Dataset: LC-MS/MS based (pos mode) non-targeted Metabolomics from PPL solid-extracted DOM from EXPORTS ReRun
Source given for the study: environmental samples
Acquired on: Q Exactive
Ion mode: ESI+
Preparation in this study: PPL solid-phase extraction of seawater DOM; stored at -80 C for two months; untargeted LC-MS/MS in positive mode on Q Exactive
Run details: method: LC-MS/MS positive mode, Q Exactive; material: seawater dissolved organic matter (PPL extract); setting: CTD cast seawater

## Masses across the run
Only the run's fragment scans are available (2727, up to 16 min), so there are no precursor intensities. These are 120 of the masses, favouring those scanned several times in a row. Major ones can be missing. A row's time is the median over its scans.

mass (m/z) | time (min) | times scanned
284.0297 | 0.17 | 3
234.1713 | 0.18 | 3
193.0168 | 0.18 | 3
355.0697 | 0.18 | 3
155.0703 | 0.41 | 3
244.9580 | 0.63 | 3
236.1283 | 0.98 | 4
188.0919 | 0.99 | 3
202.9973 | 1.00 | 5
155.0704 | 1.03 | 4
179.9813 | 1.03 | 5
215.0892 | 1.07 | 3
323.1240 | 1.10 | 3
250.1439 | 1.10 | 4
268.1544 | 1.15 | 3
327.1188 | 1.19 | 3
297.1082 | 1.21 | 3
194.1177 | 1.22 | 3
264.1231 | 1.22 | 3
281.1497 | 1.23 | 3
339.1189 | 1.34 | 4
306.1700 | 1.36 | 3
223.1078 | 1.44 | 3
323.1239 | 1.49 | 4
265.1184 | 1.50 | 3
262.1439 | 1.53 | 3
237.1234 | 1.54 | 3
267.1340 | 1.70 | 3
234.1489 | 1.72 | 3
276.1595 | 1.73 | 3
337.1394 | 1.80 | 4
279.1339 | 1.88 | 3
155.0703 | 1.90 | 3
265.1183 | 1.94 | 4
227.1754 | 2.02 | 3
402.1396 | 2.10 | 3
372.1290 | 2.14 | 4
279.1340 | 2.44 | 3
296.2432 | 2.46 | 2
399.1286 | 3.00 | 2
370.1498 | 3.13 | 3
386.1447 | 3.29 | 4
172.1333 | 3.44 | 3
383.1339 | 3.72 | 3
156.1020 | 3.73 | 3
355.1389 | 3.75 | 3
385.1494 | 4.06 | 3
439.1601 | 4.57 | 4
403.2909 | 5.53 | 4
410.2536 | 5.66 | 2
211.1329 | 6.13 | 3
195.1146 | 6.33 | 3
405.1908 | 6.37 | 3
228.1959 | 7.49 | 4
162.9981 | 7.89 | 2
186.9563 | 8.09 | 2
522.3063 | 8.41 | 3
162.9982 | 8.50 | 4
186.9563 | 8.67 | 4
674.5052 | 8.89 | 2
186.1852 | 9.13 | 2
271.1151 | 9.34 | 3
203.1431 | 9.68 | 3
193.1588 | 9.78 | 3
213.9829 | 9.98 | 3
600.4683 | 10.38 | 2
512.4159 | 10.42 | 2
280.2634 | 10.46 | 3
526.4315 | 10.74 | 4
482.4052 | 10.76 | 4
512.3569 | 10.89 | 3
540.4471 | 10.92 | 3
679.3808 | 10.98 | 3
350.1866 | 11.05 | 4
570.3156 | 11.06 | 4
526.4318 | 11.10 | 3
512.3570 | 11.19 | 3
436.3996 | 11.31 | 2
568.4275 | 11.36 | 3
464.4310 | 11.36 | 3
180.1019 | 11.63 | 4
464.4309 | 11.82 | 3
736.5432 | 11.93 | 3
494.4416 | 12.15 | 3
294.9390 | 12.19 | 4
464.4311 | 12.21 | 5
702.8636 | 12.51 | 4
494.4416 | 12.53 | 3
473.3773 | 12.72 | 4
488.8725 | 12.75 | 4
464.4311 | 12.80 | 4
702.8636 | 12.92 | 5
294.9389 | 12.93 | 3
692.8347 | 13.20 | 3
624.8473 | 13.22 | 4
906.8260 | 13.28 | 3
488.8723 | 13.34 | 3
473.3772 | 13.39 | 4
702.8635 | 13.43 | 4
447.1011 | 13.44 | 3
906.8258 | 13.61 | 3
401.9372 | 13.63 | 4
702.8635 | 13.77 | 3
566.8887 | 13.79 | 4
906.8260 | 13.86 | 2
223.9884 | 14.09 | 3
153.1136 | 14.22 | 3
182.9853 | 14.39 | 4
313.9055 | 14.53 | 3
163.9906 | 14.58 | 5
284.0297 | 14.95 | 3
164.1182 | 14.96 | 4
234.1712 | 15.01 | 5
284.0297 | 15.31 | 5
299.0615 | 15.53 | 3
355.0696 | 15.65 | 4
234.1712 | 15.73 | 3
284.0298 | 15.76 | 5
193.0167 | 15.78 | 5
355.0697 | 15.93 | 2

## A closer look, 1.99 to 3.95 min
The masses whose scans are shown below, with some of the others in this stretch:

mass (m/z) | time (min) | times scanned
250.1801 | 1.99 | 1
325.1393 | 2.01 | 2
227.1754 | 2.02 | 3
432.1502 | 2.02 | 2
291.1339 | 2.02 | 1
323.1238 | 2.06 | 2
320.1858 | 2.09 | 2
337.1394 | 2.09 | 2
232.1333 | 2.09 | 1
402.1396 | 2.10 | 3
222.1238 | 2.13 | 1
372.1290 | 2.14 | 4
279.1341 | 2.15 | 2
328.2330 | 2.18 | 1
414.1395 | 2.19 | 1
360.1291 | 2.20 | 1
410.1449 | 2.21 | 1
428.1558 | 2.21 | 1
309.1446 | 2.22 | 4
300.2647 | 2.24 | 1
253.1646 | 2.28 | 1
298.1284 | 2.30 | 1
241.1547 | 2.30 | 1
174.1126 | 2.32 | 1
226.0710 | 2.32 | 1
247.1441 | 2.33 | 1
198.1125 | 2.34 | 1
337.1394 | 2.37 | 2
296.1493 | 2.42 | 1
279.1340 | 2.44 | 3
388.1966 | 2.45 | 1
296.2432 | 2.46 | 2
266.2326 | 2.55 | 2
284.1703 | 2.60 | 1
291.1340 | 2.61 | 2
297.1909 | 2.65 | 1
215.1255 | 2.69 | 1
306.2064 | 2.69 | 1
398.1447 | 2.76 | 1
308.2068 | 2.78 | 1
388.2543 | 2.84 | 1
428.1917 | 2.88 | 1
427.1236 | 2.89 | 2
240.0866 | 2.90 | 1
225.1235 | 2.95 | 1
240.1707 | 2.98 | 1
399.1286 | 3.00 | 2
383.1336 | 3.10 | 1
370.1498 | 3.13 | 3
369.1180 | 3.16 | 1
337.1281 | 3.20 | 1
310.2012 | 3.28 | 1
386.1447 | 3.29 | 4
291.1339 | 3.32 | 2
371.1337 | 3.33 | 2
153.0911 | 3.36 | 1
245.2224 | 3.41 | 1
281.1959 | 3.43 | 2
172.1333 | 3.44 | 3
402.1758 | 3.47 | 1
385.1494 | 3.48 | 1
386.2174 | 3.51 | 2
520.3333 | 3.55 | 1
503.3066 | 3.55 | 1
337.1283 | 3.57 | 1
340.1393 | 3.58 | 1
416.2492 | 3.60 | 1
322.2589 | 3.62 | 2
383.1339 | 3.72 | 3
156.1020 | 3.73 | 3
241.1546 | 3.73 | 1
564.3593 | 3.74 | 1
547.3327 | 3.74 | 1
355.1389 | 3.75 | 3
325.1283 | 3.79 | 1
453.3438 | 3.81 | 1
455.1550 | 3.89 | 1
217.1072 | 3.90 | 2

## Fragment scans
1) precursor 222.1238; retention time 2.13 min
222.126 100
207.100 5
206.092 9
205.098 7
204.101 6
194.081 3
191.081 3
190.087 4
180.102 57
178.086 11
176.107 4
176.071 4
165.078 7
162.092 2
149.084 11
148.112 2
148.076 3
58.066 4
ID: Likely formula C11H15N3O2 ([M+H]+, ion C11H16N3O2+).
Assigned peaks:
222.126 precursor
206.092 C10H12N3O2+ (loss of CH4)
205.098 C11H13N2O2+ (loss of NH3)
191.081 C10H11N2O2+ (loss of CH5N)
180.102 C10H14NO2+ (loss of CH2N2)
178.086 C10H12NO2+ (loss of CH4N2)
176.071 C10H10NO2+ (loss of CH6N2)
165.078 C9H11NO2+•
162.092 C10H12NO+ (loss of CH4N2O)
149.084 C9H11NO+•
148.112 C10H14N+ (loss of CH2N2O2)
148.076 C9H10NO+ (loss of C2H6N2O)
58.066 C3H8N+
Possible structures for C11H15N3O2 [M+H]+ (probability):
7,8-dimethoxy-4,5-dihydro-1H-1,3-benzodiazepin-2-amine, COc1cc2c(cc1OC)NC(N)=NCC2 (0.43)
5-(3,4-dimethoxyphenyl)-4,5-dihydro-1H-imidazol-2-amine, COc1ccc(C2CN=C(N)N2)cc1OC (0.12)
6,7-dimethoxy-N-methyl-3,4-dihydro-1H-quinazolin-2-imine, CN=C1NCc2cc(OC)c(OC)cc2N1 (0.03)
other (0.42)

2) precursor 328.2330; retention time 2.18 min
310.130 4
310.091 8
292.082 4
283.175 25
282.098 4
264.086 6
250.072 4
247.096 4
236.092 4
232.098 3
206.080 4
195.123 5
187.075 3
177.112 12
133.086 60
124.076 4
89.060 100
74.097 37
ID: Ion formula C14H34NO7+; adduct and structure open.
Assigned peaks:
283.175 C12H27O7+ (loss of C2H7N)
195.123 C8H19O5+
177.112 C8H17O4+
133.086 C6H13O3+
89.060 C4H9O2+

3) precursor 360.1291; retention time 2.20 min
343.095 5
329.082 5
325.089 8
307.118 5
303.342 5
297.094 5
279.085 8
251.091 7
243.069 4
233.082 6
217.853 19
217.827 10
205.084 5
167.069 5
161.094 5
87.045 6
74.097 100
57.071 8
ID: Ion formula C15H22NO9+; adduct and structure open. This ion alone may not settle the call.
Assigned peaks:
233.082 C13H13O4+
87.045 C4H7O2+
74.097 C4H12N+
57.071 C4H9+

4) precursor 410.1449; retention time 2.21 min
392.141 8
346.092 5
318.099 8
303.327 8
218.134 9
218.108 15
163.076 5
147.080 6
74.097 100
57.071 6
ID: Ion formula probably C19H24NO9+. This ion alone may not settle the call.
Assigned peaks:
318.099 C16H16NO6+ (loss of C3H8O3)
163.076 C10H11O2+
147.080 C10H11O+
74.097 C4H12N+
57.071 C4H9+

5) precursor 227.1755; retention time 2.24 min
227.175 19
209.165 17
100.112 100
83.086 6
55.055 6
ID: Ion formula C12H23N2O2+; adduct and structure open.
Assigned peaks:
227.175 precursor
209.165 C12H21N2O+ (loss of H2O)
100.112 C6H14N+
83.086 C6H11+
55.055 C4H7+

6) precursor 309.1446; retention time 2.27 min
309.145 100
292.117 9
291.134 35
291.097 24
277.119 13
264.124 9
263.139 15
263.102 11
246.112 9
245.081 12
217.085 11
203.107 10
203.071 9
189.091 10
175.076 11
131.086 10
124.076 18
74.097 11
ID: Ion formula C15H21N2O5+; adduct and structure open.
Assigned peaks:
309.145 precursor
291.134 C15H19N2O4+ (loss of H2O)
277.119 C14H17N2O4+ (loss of CH4O)
264.124 C14H18NO4+ (loss of CH3NO)
245.081 C14H13O4+
203.107 C13H15O2+
203.071 C12H11O3+
175.076 C11H11O2+
131.086 C10H11+
124.076 C7H10NO+
74.097 C4H12N+

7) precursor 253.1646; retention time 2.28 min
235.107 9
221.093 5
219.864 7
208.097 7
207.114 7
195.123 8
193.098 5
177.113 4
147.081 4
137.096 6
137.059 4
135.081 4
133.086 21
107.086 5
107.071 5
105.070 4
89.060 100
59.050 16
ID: Likely formula C11H24O6 ([M+H]+, ion C11H25O6+).
Assigned peaks:
195.123 C8H19O5+ (loss of C3H6O)
177.113 C8H17O4+ (loss of C3H8O2)
137.096 C9H13O+
137.059 C8H9O2+
135.081 C9H11O+
133.086 C6H13O3+
107.086 C8H11+
107.071 C4H11O3+
105.070 C8H9+
89.060 C4H9O2+
59.050 C3H7O+
Possible structures for C11H24O6 [M+H]+ (probability):
CC(CO)OCCOCCOCCOCCO (in silico) (0.07)
OCCCOCCOCCOCCOCCO (in silico) (0.03)
other (0.90)

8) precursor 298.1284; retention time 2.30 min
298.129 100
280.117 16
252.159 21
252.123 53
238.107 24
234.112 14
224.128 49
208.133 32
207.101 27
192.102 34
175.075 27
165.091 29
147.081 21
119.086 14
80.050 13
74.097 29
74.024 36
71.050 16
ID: Likely formula C14H19NO6 ([M+H]+, ion C14H20NO6+). Likely class: Carboxylic acids and derivatives.
Assigned peaks:
298.129 precursor
252.123 C13H18NO4+ (loss of CH2O2)
224.128 C12H18NO3+ (loss of C2H2O3)
207.101 C12H15O3+ (loss of C2H5NO3)
192.102 C11H14NO2+
175.075 C11H11O2+
165.091 C10H13O2+
147.081 C10H11O+
119.086 C9H11+
80.050 C5H6N+
74.097 C4H12N+
74.024 C2H4NO2+
71.050 C4H7O+

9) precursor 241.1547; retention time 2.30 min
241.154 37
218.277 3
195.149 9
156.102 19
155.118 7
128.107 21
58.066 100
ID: Ion formula C12H21N2O3+; adduct and structure open.
Assigned peaks:
241.154 precursor
195.149 C11H19N2O+ (loss of CH2O2)
156.102 C8H14NO2+ (loss of C4H7NO)
155.118 C8H15N2O+ (loss of C4H6O2)
128.107 C7H14NO+
58.066 C3H8N+

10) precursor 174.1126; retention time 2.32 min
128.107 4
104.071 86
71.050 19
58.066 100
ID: Likely formula C8H15NO3 ([M+H]+, ion C8H16NO3+).
Assigned peaks:
104.071 C4H10NO2+ (loss of C4H6O)
71.050 C4H7O+
58.066 C3H8N+

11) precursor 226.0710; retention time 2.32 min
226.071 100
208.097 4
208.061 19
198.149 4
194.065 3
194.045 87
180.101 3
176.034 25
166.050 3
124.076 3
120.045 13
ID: Likely formula C10H11NO5 ([M+H]+, ion C10H12NO5+).
Assigned peaks:
226.071 precursor
208.061 C10H10NO4+ (loss of H2O)
194.045 C9H8NO4+ (loss of CH4O)
176.034 C9H6NO3+
120.045 C7H6NO+

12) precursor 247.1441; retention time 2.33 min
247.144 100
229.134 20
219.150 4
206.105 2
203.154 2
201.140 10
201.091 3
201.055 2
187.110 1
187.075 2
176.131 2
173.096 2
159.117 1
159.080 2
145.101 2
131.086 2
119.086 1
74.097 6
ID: Ion formula C14H19N2O2+; adduct and structure open.
Assigned peaks:
247.144 precursor
229.134 C14H17N2O+ (loss of H2O)
219.150 C13H19N2O+ (loss of CO)
203.154 C13H19N2+ (loss of CO2)
201.140 C13H17N2+ (loss of CH2O2)
201.091 C13H13O2+ (loss of CH6N2)
187.075 C12H11O2+ (loss of C2H8N2)
173.096 C12H13O+ (loss of C2H6N2O)
159.117 C12H15+ (loss of C2H4N2O2)
159.080 C11H11O+ (loss of C3H8N2O)
145.101 C11H13+
131.086 C10H11+
119.086 C9H11+
74.097 C4H12N+

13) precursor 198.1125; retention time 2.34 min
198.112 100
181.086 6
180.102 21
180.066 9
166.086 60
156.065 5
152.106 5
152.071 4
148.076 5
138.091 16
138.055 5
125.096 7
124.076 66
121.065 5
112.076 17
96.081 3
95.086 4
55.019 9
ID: Ion formula C10H16NO3+; adduct and structure open.
Assigned peaks:
198.112 precursor
181.086 C10H13O3+ (loss of NH3)
180.102 C10H14NO2+ (loss of H2O)
166.086 C9H12NO2+ (loss of CH4O)
152.071 C8H10NO2+ (loss of C2H6O)
148.076 C9H10NO+
138.091 C8H12NO+ (loss of C2H4O2)
138.055 C7H8NO2+ (loss of C3H8O)
125.096 C8H13O+ (loss of C2H3NO2)
124.076 C7H10NO+ (loss of C3H6O2)
121.065 C8H9O+ (loss of C2H7NO2)
112.076 C6H10NO+ (loss of C4H6O2)
96.081 C6H10N+
95.086 C7H11+
55.019 C3H3O+

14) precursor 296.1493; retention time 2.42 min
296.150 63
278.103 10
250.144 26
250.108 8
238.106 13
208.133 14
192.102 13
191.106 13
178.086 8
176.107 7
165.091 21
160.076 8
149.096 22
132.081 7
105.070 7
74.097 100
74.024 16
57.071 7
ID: Likely formula C15H21NO5 ([M+H]+, ion C15H22NO5+).
Assigned peaks:
296.150 precursor
250.144 C14H20NO3+ (loss of CH2O2)
250.108 C13H16NO4+ (loss of C2H6O)
192.102 C11H14NO2+
191.106 C12H15O2+
178.086 C10H12NO2+
176.107 C11H14NO+
165.091 C10H13O2+
160.076 C10H10NO+
149.096 C10H13O+
132.081 C9H10N+
105.070 C8H9+
74.097 C4H12N+
74.024 C2H4NO2+
57.071 C4H9+

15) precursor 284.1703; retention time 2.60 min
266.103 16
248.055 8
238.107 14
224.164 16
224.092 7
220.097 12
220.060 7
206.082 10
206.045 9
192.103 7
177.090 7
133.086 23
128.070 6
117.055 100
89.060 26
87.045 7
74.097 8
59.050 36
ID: Likely formula C11H22O7 ([M+NH4]+, ion C11H26NO7+).
Assigned peaks:
133.086 C6H13O3+
117.055 C5H9O3+
89.060 C4H9O2+
87.045 C4H7O2+
59.050 C3H7O+
Possible structures for C11H22O7 [M+NH4]+ (probability):
COC(=O)COCCOCCOCCOCCO (0.19)
other (0.81)

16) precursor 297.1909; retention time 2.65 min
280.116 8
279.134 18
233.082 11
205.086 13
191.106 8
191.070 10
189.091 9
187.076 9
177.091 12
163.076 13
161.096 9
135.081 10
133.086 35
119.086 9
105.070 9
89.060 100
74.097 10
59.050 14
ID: Likely formula C13H28O7 ([M+H]+, ion C13H29O7+).
Assigned peaks:
163.076 C10H11O2+
161.096 C11H13O+
135.081 C9H11O+
133.086 C6H13O3+
119.086 C9H11+
105.070 C8H9+
89.060 C4H9O2+
59.050 C3H7O+
Possible structures for C13H28O7 [M+H]+ (probability):
hexaethylene glycol monomethyl ether, COCCOCCOCCOCCOCCOCCO (0.14)
other (0.86)

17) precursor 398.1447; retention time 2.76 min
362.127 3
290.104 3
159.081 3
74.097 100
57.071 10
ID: Ion formula C18H24NO9+; adduct and structure open. This ion alone may not settle the call.
Assigned peaks:
74.097 C4H12N+
57.071 C4H9+

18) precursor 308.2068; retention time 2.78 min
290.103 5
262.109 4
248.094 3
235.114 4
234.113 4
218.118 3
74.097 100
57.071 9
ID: Ion formula C14H30NO6+; adduct and structure open. This ion alone may not settle the call.
Assigned peaks:
74.097 C4H12N+
57.071 C4H9+

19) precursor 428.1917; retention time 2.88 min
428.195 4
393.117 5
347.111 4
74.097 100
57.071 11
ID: Ion formula probably C20H30NO9+. The call may need more than this one scan.
Assigned peaks:
428.195 precursor
57.071 C4H9+

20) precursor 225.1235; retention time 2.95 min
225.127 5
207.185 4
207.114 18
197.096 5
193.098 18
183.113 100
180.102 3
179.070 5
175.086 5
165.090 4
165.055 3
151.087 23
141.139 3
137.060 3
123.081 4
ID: Likely formula C11H16N2O3 ([M+H]+, ion C11H17N2O3+).
Assigned peaks:
207.114 C11H15N2O2+ (loss of H2O)
193.098 C10H13N2O2+ (loss of CH4O)
183.113 C9H15N2O2+ (loss of C2H2O)
179.070 C10H11O3+ (loss of CH6N2)
175.086 C10H11N2O+
151.087 C8H11N2O+ (loss of C3H6O2)
123.081 C8H11O+

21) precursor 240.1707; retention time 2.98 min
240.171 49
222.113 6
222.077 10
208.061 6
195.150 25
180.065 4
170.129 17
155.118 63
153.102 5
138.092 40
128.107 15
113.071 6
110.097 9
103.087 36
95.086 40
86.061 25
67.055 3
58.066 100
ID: Ion formula C12H22N3O2+; adduct and structure open.
Assigned peaks:
240.171 precursor
195.150 C11H19N2O+ (loss of CH3NO)
170.129 C8H16N3O+ (loss of C4H6O)
155.118 C8H15N2O+ (loss of C4H7NO)
153.102 C8H13N2O+ (loss of C4H9NO)
138.092 C8H12NO+
128.107 C7H14NO+
113.071 C5H9N2O+
110.097 C7H12N+
103.087 C4H11N2O+
95.086 C7H11+
86.061 C4H8NO+
58.066 C3H8N+

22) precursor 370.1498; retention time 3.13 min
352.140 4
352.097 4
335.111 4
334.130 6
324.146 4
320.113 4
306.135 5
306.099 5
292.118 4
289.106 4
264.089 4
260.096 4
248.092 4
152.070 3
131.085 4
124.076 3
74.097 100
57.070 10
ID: Ion formula probably C17H24NO8+.
Assigned peaks:
352.140 C17H22NO7+ (loss of H2O)
334.130 C17H20NO6+ (loss of 2 H2O)
306.135 C16H20NO5+ (loss of CH2O2 + H2O)
306.099 C15H16NO6+
74.097 C4H12N+
57.070 C4H9+

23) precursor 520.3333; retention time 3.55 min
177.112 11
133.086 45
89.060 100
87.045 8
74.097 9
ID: Ion formula C22H50NO12+; adduct and structure open.
Assigned peaks:
177.112 C8H17O4+
133.086 C6H13O3+
89.060 C4H9O2+
87.045 C4H7O2+

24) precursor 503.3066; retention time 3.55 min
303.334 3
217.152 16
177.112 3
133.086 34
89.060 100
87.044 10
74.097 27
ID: [M+H]+ of C22H46O12, probably undecaethylene glycol, OCCOCCOCCOCCOCCOCCOCCOCCOCCOCCOCCO.
Assigned peaks:
133.086 C6H13O3+ (*CCOCCOCCO)
89.060 C4H9O2+ (*CCOCCO)
87.044 C4H7O2+
Possible structures for C22H46O12 [M+H]+ (probability):
undecaethylene glycol, OCCOCCOCCOCCOCCOCCOCCOCCOCCOCCOCCO (0.84)
other (0.16)

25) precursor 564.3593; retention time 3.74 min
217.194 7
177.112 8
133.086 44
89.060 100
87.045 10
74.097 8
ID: Ion formula C24H54NO13+; adduct and structure open.
Assigned peaks:
177.112 C8H17O4+
133.086 C6H13O3+
89.060 C4H9O2+
87.045 C4H7O2+

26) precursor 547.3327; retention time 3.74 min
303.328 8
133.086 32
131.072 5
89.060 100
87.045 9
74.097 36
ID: [M+H]+ of C24H50O13, probably dodecaethylene glycol, OCCOCCOCCOCCOCCOCCOCCOCCOCCOCCOCCOCCO.
Assigned peaks:
133.086 C6H13O3+ (*CCOCCOCCO)
89.060 C4H9O2+ (*CCOCCO)
87.045 C4H7O2+
Possible structures for C24H50O13 [M+H]+ (probability):
dodecaethylene glycol, OCCOCCOCCOCCOCCOCCOCCOCCOCCOCCOCCOCCO (0.81)
other (0.19)

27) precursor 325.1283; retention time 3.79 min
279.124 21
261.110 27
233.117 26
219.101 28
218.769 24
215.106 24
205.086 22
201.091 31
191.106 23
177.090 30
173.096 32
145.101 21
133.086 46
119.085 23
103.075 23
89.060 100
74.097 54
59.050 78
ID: Likely formula C16H20O7 ([M+H]+, ion C16H21O7+).
Assigned peaks:
279.124 C15H19O5+ (loss of CH2O2)
205.086 C12H13O3+
201.091 C13H13O2+
173.096 C12H13O+
145.101 C11H13+
133.086 C6H13O3+
119.085 C9H11+
103.075 C5H11O2+
89.060 C4H9O2+
59.050 C3H7O+
Possible structures for C16H20O7 [M+H]+ (probability):
CC(C)(O)C1C2C(=O)OC1C1(C)OC(=O)C34OC3CC2(O)C14C (0.10)
other (0.90)

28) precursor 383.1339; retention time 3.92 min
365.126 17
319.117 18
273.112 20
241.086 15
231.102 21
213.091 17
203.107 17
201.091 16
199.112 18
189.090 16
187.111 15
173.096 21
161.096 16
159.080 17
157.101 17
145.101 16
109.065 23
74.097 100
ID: Likely formula C18H22O9 ([M+H]+, ion C18H23O9+).
Assigned peaks:
273.112 C16H17O4+
241.086 C15H13O3+
231.102 C14H15O3+
213.091 C14H13O2+
203.107 C13H15O2+
199.112 C14H15O+
187.111 C13H15O+
173.096 C12H13O+
161.096 C11H13O+
159.080 C11H11O+
157.101 C12H13+
145.101 C11H13+
109.065 C7H9O+

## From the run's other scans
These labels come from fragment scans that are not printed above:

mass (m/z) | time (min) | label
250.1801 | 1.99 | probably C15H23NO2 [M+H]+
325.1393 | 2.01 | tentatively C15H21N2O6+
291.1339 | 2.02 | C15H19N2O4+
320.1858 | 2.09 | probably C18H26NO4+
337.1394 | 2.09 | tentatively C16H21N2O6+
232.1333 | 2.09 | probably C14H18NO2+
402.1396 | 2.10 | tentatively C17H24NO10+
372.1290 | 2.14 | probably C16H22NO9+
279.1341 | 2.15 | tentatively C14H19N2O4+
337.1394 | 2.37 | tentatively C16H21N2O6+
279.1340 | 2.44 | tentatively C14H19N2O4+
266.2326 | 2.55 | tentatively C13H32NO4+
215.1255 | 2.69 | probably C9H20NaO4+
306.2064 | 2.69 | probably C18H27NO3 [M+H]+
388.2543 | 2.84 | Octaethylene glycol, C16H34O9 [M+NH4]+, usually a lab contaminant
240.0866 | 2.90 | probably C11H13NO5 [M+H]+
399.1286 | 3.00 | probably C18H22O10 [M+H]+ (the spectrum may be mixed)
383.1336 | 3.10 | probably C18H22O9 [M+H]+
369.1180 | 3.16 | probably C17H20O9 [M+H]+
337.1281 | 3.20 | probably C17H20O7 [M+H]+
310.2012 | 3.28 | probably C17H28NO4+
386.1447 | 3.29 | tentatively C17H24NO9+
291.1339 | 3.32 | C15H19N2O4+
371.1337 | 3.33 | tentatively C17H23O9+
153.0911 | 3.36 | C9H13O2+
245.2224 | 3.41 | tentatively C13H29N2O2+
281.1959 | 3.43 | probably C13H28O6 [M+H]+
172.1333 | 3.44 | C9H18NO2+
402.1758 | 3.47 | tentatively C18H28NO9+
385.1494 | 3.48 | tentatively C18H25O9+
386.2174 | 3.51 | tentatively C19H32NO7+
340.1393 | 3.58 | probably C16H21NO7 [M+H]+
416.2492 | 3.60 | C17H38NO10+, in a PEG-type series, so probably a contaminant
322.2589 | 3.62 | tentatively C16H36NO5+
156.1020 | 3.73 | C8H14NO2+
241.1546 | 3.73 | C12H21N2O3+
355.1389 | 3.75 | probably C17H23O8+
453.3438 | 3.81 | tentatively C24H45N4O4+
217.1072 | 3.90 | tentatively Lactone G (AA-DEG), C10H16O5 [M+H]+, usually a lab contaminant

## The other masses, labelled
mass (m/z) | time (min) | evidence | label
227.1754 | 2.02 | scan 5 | C12H23N2O2+
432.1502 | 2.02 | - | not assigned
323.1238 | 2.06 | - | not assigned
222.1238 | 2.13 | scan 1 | probably C11H15N3O2 [M+H]+
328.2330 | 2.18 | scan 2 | C14H34NO7+, in a PEG-type series, so probably a contaminant
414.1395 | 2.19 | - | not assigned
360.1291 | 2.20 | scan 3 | probably C15H22NO9+
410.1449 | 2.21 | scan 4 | tentatively C19H24NO9+
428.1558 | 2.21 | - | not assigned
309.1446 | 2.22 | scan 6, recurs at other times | C15H21N2O5+ (perhaps background, or a peak's tail)
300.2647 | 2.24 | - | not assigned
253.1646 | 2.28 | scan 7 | probably C11H24O6 [M+H]+
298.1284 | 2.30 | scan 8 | probably C14H19NO6 [M+H]+
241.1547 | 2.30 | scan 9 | C12H21N2O3+
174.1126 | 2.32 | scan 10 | probably C8H15NO3 [M+H]+
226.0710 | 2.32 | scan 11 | probably C10H11NO5 [M+H]+
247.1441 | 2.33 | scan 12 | C14H19N2O2+
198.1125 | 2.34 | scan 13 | C10H16NO3+
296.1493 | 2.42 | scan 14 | probably C15H21NO5 [M+H]+
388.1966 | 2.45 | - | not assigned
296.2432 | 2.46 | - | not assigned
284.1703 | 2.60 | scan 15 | probably C11H22O7 [M+NH4]+, in a PEG-type series, so probably a contaminant
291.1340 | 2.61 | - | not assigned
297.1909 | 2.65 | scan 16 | probably C13H28O7 [M+H]+
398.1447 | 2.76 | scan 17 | probably C18H24NO9+
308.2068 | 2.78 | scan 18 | probably C14H30NO6+
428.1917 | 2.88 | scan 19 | tentatively C20H30NO9+
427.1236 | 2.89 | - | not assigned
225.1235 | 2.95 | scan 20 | probably C11H16N2O3 [M+H]+
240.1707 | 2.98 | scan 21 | C12H22N3O2+
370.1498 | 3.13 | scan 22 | tentatively C17H24NO8+
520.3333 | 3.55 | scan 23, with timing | probably [M+NH4]+ of the molecule that gives 503.3066 (likely undecaethylene glycol), usually a lab contaminant
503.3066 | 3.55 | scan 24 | likely undecaethylene glycol, C22H46O12 [M+H]+, usually a lab contaminant
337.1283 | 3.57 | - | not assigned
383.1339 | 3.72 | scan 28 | probably C18H22O9 [M+H]+
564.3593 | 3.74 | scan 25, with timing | probably [M+NH4]+ of the molecule that gives 547.3327 (likely dodecaethylene glycol), usually a lab contaminant
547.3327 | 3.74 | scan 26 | likely dodecaethylene glycol, C24H50O13 [M+H]+, usually a lab contaminant
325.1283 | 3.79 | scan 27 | probably C16H20O7 [M+H]+
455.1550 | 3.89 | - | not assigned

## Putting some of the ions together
- At 3.55 min, 2 masses probably come from one molecule, likely undecaethylene glycol (C22H46O12), usually a lab contaminant: 503.3066 [M+H]+ and 520.3333 [M+NH4]+.
- At 3.74 min, 2 masses probably come from one molecule, likely dodecaethylene glycol (C24H50O13), usually a lab contaminant: 547.3327 [M+H]+ and 564.3593 [M+NH4]+.